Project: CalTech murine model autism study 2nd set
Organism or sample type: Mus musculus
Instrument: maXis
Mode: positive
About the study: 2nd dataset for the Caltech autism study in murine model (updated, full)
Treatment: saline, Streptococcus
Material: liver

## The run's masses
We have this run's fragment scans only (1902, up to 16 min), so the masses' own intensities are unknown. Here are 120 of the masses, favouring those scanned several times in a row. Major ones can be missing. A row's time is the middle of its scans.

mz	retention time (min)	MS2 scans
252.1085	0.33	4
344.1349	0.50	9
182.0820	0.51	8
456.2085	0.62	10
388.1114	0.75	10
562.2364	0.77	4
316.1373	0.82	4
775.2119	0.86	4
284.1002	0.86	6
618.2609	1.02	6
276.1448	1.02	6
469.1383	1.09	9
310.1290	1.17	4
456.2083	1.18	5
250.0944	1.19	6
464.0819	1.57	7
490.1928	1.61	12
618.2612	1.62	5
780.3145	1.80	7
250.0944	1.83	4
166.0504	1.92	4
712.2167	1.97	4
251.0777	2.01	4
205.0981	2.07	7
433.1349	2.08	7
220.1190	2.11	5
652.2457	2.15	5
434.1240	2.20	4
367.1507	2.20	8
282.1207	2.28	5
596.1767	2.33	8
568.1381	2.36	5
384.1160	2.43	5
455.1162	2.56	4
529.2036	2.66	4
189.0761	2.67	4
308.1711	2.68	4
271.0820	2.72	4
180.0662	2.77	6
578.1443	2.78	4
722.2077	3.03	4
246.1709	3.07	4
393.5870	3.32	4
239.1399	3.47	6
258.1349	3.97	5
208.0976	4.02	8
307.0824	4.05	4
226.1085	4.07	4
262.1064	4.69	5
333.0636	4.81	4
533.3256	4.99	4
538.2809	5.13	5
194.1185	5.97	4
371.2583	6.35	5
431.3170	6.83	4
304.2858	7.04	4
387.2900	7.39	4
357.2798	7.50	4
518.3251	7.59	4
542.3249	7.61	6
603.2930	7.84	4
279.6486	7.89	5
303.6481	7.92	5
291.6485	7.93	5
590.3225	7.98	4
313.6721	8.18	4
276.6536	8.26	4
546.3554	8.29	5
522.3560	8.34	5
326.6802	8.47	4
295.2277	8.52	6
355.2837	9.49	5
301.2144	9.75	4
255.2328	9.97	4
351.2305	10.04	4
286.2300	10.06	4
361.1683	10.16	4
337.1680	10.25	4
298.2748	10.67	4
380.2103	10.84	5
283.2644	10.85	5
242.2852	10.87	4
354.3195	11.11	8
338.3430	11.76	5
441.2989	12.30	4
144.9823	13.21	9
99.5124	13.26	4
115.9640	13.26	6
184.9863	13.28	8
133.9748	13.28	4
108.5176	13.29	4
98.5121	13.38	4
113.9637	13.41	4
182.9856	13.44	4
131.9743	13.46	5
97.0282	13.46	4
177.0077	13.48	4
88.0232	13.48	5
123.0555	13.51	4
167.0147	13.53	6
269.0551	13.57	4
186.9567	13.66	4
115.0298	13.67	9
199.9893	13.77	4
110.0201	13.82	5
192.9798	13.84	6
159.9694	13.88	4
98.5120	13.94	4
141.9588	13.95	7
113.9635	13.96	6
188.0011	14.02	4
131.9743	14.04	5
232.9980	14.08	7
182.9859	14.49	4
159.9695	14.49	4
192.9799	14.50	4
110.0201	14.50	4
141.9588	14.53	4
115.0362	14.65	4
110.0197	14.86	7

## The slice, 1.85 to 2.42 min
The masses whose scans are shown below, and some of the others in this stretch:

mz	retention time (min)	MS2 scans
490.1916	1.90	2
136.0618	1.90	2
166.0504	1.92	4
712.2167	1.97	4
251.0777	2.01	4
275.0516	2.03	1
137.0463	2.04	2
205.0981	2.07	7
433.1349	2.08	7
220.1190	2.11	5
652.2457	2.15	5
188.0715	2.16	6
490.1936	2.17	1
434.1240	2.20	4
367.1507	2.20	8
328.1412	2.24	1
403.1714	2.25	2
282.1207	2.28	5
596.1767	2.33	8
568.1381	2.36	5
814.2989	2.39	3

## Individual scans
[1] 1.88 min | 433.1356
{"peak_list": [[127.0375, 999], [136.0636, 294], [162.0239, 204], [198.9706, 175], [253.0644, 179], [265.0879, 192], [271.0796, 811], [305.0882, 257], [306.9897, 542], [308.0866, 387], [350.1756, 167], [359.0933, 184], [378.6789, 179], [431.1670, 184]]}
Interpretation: Composition C18H25O12+; not identified further. A better scan would help confirm this. Much of the strong signal is not assigned to this ion.

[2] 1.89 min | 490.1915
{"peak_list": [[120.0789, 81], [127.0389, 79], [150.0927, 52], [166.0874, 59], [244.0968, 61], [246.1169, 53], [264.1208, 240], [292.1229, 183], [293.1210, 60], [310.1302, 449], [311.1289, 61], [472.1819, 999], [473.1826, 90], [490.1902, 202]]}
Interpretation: C21H32NO12+; most likely C21H31NO12 as [M+H]+. No structure assigned. (p = 0.97).
Peaks: 127.0389: C6H7O3+; 166.0874: C9H12NO2+; 244.0968: C14H14NO3+; 310.1302: C15H20NO6+; 311.1289: C19H19O4+; 472.1819: C21H30NO11+ loss of H2O; 490.1902: C21H32NO12+ precursor

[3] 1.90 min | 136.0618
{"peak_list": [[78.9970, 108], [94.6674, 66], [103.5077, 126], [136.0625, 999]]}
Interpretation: Tentative composition C5H6N5+. A better scan would help confirm this.

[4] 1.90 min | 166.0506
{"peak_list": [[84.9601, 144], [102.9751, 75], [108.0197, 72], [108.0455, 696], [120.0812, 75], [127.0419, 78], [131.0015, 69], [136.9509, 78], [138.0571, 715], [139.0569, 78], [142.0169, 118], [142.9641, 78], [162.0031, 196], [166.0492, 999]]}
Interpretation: Tentative composition C8H8NO3+. This spectrum alone may not be enough to confirm it.

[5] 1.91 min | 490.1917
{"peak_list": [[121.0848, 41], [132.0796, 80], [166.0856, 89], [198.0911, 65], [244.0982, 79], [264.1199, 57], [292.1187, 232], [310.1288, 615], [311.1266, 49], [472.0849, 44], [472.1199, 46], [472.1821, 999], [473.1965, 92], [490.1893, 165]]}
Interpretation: C21H32NO12+; most likely C21H31NO12 as [M+H]+. No structure assigned. A better scan would help confirm this. (p = 0.92).
Peaks: 166.0856: C9H12NO2+; 198.0911: C13H12NO+; 244.0982: C14H14NO3+; 292.1187: C15H18NO5+; 310.1288: C15H20NO6+; 472.1821: C21H30NO11+ loss of H2O

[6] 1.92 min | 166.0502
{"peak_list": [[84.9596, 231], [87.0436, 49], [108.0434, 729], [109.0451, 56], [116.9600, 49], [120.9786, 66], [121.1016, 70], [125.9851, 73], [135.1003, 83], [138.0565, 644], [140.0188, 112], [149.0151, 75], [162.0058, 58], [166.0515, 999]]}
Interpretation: Tentative composition C8H8NO3+. This spectrum alone may not be enough to confirm it.

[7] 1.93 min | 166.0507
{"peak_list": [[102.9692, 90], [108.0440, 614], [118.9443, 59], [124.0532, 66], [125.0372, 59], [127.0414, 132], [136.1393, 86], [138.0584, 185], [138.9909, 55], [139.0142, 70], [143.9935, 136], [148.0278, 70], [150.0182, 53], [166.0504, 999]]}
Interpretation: Tentative composition C8H8NO3+.

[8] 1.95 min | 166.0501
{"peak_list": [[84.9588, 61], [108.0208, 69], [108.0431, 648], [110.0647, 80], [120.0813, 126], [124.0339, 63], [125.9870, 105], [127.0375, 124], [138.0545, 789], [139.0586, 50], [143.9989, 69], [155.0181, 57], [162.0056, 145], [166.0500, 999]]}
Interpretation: Tentative composition C8H8NO3+. This spectrum alone may not be enough to confirm it.

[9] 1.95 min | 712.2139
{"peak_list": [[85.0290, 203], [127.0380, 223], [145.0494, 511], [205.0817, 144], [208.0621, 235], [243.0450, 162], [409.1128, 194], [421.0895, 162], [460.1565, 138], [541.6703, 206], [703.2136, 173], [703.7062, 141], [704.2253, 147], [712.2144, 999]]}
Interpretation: Tentative composition C28H42NO18S+. (p = 0.55).
Peaks: 85.0290: C4H5O2+; 145.0494: C6H9O4+; 409.1128: C19H21O10+; 460.1565: C20H28O12+•; 712.2144: C28H42NO18S+ precursor

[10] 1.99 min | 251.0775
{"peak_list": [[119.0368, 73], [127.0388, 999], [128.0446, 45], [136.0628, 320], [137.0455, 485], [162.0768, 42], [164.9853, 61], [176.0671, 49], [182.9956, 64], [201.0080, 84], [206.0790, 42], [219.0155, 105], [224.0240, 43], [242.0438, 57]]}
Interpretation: Tentative formulas, best first: C10H11N4O4+, score 0.43.

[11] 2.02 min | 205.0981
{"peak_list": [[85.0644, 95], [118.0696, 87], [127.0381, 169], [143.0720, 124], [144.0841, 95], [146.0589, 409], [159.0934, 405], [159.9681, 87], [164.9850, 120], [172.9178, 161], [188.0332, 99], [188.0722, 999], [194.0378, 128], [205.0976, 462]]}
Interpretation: C11H13N2O2+; most likely C11H12N2O2 as [M+H]+. No structure assigned.

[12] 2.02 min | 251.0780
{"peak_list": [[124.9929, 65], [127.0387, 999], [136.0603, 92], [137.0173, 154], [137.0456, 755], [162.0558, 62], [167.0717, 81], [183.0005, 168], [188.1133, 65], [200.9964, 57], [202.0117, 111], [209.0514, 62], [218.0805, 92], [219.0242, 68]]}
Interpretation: Tentative formulas, best first: C10H11N4O4+, score 0.29.

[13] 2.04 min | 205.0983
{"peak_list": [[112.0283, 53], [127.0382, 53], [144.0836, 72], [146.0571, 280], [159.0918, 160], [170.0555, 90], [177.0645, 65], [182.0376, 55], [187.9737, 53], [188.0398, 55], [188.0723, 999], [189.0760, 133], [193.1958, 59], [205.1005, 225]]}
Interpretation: Composition C11H13N2O2+; not identified further. A better scan would help confirm this.

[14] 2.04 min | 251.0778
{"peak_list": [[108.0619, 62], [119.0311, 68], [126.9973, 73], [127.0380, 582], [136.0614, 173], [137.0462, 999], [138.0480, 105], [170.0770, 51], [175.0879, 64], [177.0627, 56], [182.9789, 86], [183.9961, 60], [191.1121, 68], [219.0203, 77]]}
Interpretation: Tentative composition C10H11N4O4+. (p = 0.53).
Peaks: 127.0380: C4H5N3O2+•; 137.0462: C5H5N4O+

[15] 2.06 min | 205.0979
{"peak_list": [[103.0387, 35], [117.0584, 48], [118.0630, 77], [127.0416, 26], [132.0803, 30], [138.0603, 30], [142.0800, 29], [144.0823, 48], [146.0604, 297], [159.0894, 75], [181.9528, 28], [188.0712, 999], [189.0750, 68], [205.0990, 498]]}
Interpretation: C11H13N2O2+; most likely C11H12N2O2 as [M+H]+. No structure assigned. A better scan would help confirm this. (p = 0.81).
Structure candidates for C11H12N2O2 [M+H]+, most likely first: Tryptophan, NC(Cc1c[nH]c2ccccc12)C(=O)O 0.20; 2-(1H-indol-3-ylmethylamino)acetic acid, O=C(O)CNCc1c[nH]c2ccccc12 0.04; not listed 0.76
Peaks: 146.0604: C9H8NO+ loss of C2H5NO; 188.0712: C11H10NO2+ loss of NH3; 205.0990: C11H13N2O2+ precursor

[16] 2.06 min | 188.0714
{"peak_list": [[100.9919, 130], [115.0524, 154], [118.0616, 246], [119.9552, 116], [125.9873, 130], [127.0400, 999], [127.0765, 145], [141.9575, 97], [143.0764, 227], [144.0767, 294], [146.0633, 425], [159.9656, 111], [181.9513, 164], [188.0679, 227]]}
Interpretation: Tentative composition C11H10NO2+. Much of the strong signal is not assigned to this ion.

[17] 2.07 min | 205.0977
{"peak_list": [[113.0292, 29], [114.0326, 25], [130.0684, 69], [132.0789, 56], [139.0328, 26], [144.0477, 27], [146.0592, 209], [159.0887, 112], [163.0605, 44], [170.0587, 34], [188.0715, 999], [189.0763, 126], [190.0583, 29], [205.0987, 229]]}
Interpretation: C11H13N2O2+; most likely C11H12N2O2 as [M+H]+. No structure assigned. A better scan would help confirm this. (p = 0.81).
Structure candidates for C11H12N2O2 [M+H]+, most likely first: Tryptophan, NC(Cc1c[nH]c2ccccc12)C(=O)O 0.20; 2-(1H-indol-3-ylmethylamino)acetic acid, O=C(O)CNCc1c[nH]c2ccccc12 0.04; not listed 0.76
Peaks: 188.0715: C11H10NO2+ loss of NH3; 205.0987: C11H13N2O2+ precursor

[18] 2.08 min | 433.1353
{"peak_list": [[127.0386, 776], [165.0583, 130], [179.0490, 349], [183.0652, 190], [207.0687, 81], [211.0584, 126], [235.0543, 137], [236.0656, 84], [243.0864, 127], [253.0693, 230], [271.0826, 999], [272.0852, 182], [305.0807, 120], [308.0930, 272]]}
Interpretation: C18H25O12+; most likely C18H24O12 as [M+H]+. No structure assigned. A better scan would help confirm this. (p = 0.83).
Peaks: 127.0386: C6H7O3+; 179.0490: C13H7O+; 183.0652: C9H11O4+; 243.0864: C11H15O6+; 271.0826: C12H15O7+

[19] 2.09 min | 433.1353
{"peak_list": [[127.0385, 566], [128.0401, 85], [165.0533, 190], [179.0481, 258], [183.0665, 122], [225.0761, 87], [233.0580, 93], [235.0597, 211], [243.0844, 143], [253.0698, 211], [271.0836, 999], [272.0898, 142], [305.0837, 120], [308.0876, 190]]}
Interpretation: Composition C18H25O12+; not identified further. A better scan would help confirm this.

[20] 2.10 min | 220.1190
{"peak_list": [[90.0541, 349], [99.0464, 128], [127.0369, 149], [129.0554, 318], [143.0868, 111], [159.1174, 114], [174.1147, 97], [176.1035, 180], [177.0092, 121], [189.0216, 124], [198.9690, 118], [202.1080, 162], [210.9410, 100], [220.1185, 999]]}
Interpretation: C9H18NO5+; most likely C9H17NO5 as [M+H]+. No structure assigned.

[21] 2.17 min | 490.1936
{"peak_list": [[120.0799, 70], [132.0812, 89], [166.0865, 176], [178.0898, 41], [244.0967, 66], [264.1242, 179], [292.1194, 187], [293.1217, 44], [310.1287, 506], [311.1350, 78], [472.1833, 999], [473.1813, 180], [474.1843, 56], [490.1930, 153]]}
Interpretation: C21H32NO12+; most likely C21H31NO12 as [M+H]+. No structure assigned. (p = 0.98).
Peaks: 132.0812: C9H10N+; 166.0865: C9H12NO2+; 244.0967: C14H14NO3+; 264.1242: C14H18NO4+; 292.1194: C15H18NO5+; 310.1287: C15H20NO6+; 472.1833: C21H30NO11+ loss of H2O; 490.1930: C21H32NO12+ precursor

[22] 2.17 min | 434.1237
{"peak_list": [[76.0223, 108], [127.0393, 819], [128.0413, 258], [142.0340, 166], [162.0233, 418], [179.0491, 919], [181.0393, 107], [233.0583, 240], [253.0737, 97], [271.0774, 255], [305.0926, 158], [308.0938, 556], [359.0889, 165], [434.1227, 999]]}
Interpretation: Tentative composition C16H24N3O9S+. (p = 0.57). Likely class: Carboxylic acids and derivatives.
Peaks: 76.0223: C2H6NS+; 127.0393: C6H7O3+; 142.0340: C2H8NO6+; 271.0774: C7H15N2O9+; 305.0926: C12H19NO6S+•; 434.1227: C16H24N3O9S+ precursor

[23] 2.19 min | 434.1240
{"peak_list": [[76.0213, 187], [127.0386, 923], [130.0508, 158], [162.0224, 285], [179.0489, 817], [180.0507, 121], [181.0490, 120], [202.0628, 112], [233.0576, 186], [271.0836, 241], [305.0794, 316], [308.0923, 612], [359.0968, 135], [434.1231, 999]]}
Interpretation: C16H24N3O9S+; most likely C16H23N3O9S as [M+H]+. No structure assigned. (p = 0.89). Likely class: Carboxylic acids and derivatives.
Peaks: 76.0213: C2H6NS+; 127.0386: C6H7O3+; 130.0508: C5H8NO3+; 162.0224: C5H8NO3S+; 202.0628: C12H10O3+•; 305.0794: C11H17N2O6S+; 308.0923: C10H18N3O6S+; 359.0968: C13H17N3O9+•; 434.1231: C16H24N3O9S+ precursor

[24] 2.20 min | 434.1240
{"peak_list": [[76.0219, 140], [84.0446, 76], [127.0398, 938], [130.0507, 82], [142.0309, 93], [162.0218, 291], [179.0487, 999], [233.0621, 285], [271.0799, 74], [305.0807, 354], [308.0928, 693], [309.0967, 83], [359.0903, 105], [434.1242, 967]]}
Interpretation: C16H24N3O9S+; most likely C16H23N3O9S as [M+H]+. No structure assigned. (p = 0.91). Likely class: Carboxylic acids and derivatives.
Peaks: 76.0219: C2H6NS+; 84.0446: C4H6NO+; 127.0398: C6H7O3+; 130.0507: C5H8NO3+; 162.0218: C5H8NO3S+; 233.0621: C4H13N2O9+; 305.0807: C11H17N2O6S+; 308.0928: C10H18N3O6S+; 359.0903: C14H19N2O7S+ loss of C2H5NO2; 434.1242: C16H24N3O9S+ precursor

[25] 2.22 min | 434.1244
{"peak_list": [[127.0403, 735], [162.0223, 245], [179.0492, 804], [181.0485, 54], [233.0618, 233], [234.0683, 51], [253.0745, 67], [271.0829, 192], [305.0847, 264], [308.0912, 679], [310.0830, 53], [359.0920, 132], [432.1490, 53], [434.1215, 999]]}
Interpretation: C16H24N3O9S+; most likely C16H23N3O9S as [M+H]+. No structure assigned. (p = 0.91). Likely class: Carboxylic acids and derivatives.
Peaks: 162.0223: C5H8NO3S+; 233.0618: C4H13N2O9+; 253.0745: C9H17O6S+; 271.0829: C12H15O7+; 308.0912: C10H18N3O6S+; 359.0920: C14H19N2O7S+ loss of C2H5NO2; 434.1215: C16H24N3O9S+ precursor

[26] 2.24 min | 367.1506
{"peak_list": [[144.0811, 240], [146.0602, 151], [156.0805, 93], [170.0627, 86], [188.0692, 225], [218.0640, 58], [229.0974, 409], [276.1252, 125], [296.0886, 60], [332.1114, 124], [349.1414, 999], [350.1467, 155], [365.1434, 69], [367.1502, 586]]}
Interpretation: [M+H]+ of C17H22N2O7; probably 1-beta-D-Glucopyranosyl-L-tryptophan, NC(Cc1cn(C2OC(CO)C(O)C(O)C2O)c2ccccc12)C(=O)O or a near isomer. (p = 0.73).
Structure candidates for C17H22N2O7 [M+H]+, most likely first: 1-beta-D-Glucopyranosyl-L-tryptophan, NC(Cc1cn(C2OC(CO)C(O)C(O)C2O)c2ccccc12)C(=O)O 0.10; Tryptophan 2-C-mannoside, NC(Cc1c(C2OC(CO)C(O)C(O)C2O)[nH]c2ccccc12)C(=O)O 0.10; not listed 0.80
Peaks: 144.0811: C10H10N+; 146.0602: C9H8NO+; 156.0805: C11H10N+; 229.0974: C13H13N2O2+; 349.1414: C17H21N2O6+ loss of H2O

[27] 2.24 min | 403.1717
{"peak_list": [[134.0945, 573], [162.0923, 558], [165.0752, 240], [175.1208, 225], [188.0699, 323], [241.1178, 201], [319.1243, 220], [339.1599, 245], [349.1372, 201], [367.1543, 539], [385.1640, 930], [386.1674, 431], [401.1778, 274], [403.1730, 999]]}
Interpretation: Precursor loses C6H10O5 to 241.1178.

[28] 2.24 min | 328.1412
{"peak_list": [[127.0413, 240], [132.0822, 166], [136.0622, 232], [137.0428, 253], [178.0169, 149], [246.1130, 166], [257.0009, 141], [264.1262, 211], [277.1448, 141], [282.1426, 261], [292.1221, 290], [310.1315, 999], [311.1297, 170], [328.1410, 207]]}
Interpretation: Tentative composition C15H22NO7+. A better scan would help confirm this.

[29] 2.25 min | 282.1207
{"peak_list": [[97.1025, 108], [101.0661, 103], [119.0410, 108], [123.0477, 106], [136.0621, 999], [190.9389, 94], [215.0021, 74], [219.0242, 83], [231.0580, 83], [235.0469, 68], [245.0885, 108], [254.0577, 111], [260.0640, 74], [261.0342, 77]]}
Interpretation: Tentative composition C11H16N5O4+. (p = 0.84).
Structure candidates for C11H15N5O4 [M+H]+, most likely first: 3'-O-Methyladenosine, COC1C(CO)OC(n2cnc3c(N)ncnc32)C1O 0.06; CC1(O)C(CO)OC(n2cnc3c(N)ncnc32)C1O 0.04; not listed 0.90
Peaks: 136.0621: C5H6N5+

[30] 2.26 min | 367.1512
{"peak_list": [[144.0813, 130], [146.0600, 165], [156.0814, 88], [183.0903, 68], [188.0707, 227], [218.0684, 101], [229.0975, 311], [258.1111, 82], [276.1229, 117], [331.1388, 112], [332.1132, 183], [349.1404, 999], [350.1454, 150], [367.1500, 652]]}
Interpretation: Composition C17H23N2O7+; not identified further. (p = 1.00).
Peaks: 144.0813: C10H10N+; 146.0600: C9H8NO+; 156.0814: C11H10N+; 188.0707: C11H10NO2+; 218.0684: C11H10N2O3+•; 229.0975: C13H13N2O2+; 276.1229: C15H18NO4+ loss of C2H5NO3; 332.1132: C17H18NO6+ loss of H2O + NH3; 349.1404: C17H21N2O6+ loss of H2O; 367.1500: C17H23N2O7+ precursor

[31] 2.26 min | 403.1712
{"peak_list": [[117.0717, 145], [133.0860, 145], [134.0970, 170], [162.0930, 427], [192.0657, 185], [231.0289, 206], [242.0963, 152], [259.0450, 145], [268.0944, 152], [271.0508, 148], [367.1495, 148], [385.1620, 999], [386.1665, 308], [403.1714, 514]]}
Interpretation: Precursor loses H2O to 385.1620, 2 H2O to 367.1495. Low-mass fragments fit 134.0970 C9H12N+.

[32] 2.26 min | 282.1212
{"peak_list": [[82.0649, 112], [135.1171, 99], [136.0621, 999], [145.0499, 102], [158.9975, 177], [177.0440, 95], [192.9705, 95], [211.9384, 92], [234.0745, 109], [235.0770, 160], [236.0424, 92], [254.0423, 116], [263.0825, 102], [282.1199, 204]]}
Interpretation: Tentative composition C11H16N5O4+. A better scan would help confirm this. (p = 0.78).
Peaks: 82.0649: C5H8N+; 136.0621: C5H6N5+; 145.0499: C6H9O4+; 234.0745: C10H10N4O3+•; 282.1199: C11H16N5O4+ precursor

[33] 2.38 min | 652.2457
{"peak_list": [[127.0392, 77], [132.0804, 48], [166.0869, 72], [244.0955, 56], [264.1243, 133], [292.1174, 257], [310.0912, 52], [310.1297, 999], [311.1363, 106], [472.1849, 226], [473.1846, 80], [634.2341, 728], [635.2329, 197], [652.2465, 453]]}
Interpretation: C27H42NO17+; most likely C27H41NO17 as [M+H]+. No structure assigned. (p = 0.95).
Peaks: 127.0392: C6H7O3+; 132.0804: C9H10N+; 166.0869: C9H12NO2+; 264.1243: C14H18NO4+; 292.1174: C15H18NO5+; 310.0912: C14H16NO7+; 310.1297: C15H20NO6+; 311.1363: C15H21NO6+•; 634.2341: C27H40NO16+ loss of H2O; 652.2465: C27H42NO17+ precursor

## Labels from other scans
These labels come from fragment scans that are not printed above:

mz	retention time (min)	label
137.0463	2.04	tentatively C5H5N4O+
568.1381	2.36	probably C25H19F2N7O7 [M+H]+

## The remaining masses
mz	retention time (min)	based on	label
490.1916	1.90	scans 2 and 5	probably C21H31NO12 [M+H]+
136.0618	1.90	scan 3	tentatively C5H6N5+
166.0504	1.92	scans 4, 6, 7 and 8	tentatively C8H8NO3+
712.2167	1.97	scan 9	tentatively C28H42NO18S+
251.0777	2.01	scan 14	tentatively C10H11N4O4+
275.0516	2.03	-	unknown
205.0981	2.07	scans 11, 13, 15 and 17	probably C11H12N2O2 [M+H]+
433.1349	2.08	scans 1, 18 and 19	probably C18H24O12 [M+H]+
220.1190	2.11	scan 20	probably C9H17NO5 [M+H]+
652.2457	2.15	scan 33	probably C27H41NO17 [M+H]+
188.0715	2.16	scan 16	tentatively C11H10NO2+ (the spectrum may be mixed)
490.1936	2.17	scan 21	probably C21H31NO12 [M+H]+
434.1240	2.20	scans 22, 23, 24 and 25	probably C16H23N3O9S [M+H]+
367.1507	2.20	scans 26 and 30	likely 1-beta-D-Glucopyranosyl-L-tryptophan or an isomer, C17H22N2O7 [M+H]+
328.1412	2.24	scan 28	tentatively C15H22NO7+
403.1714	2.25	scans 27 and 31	unknown
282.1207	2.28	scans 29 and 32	tentatively C11H16N5O4+
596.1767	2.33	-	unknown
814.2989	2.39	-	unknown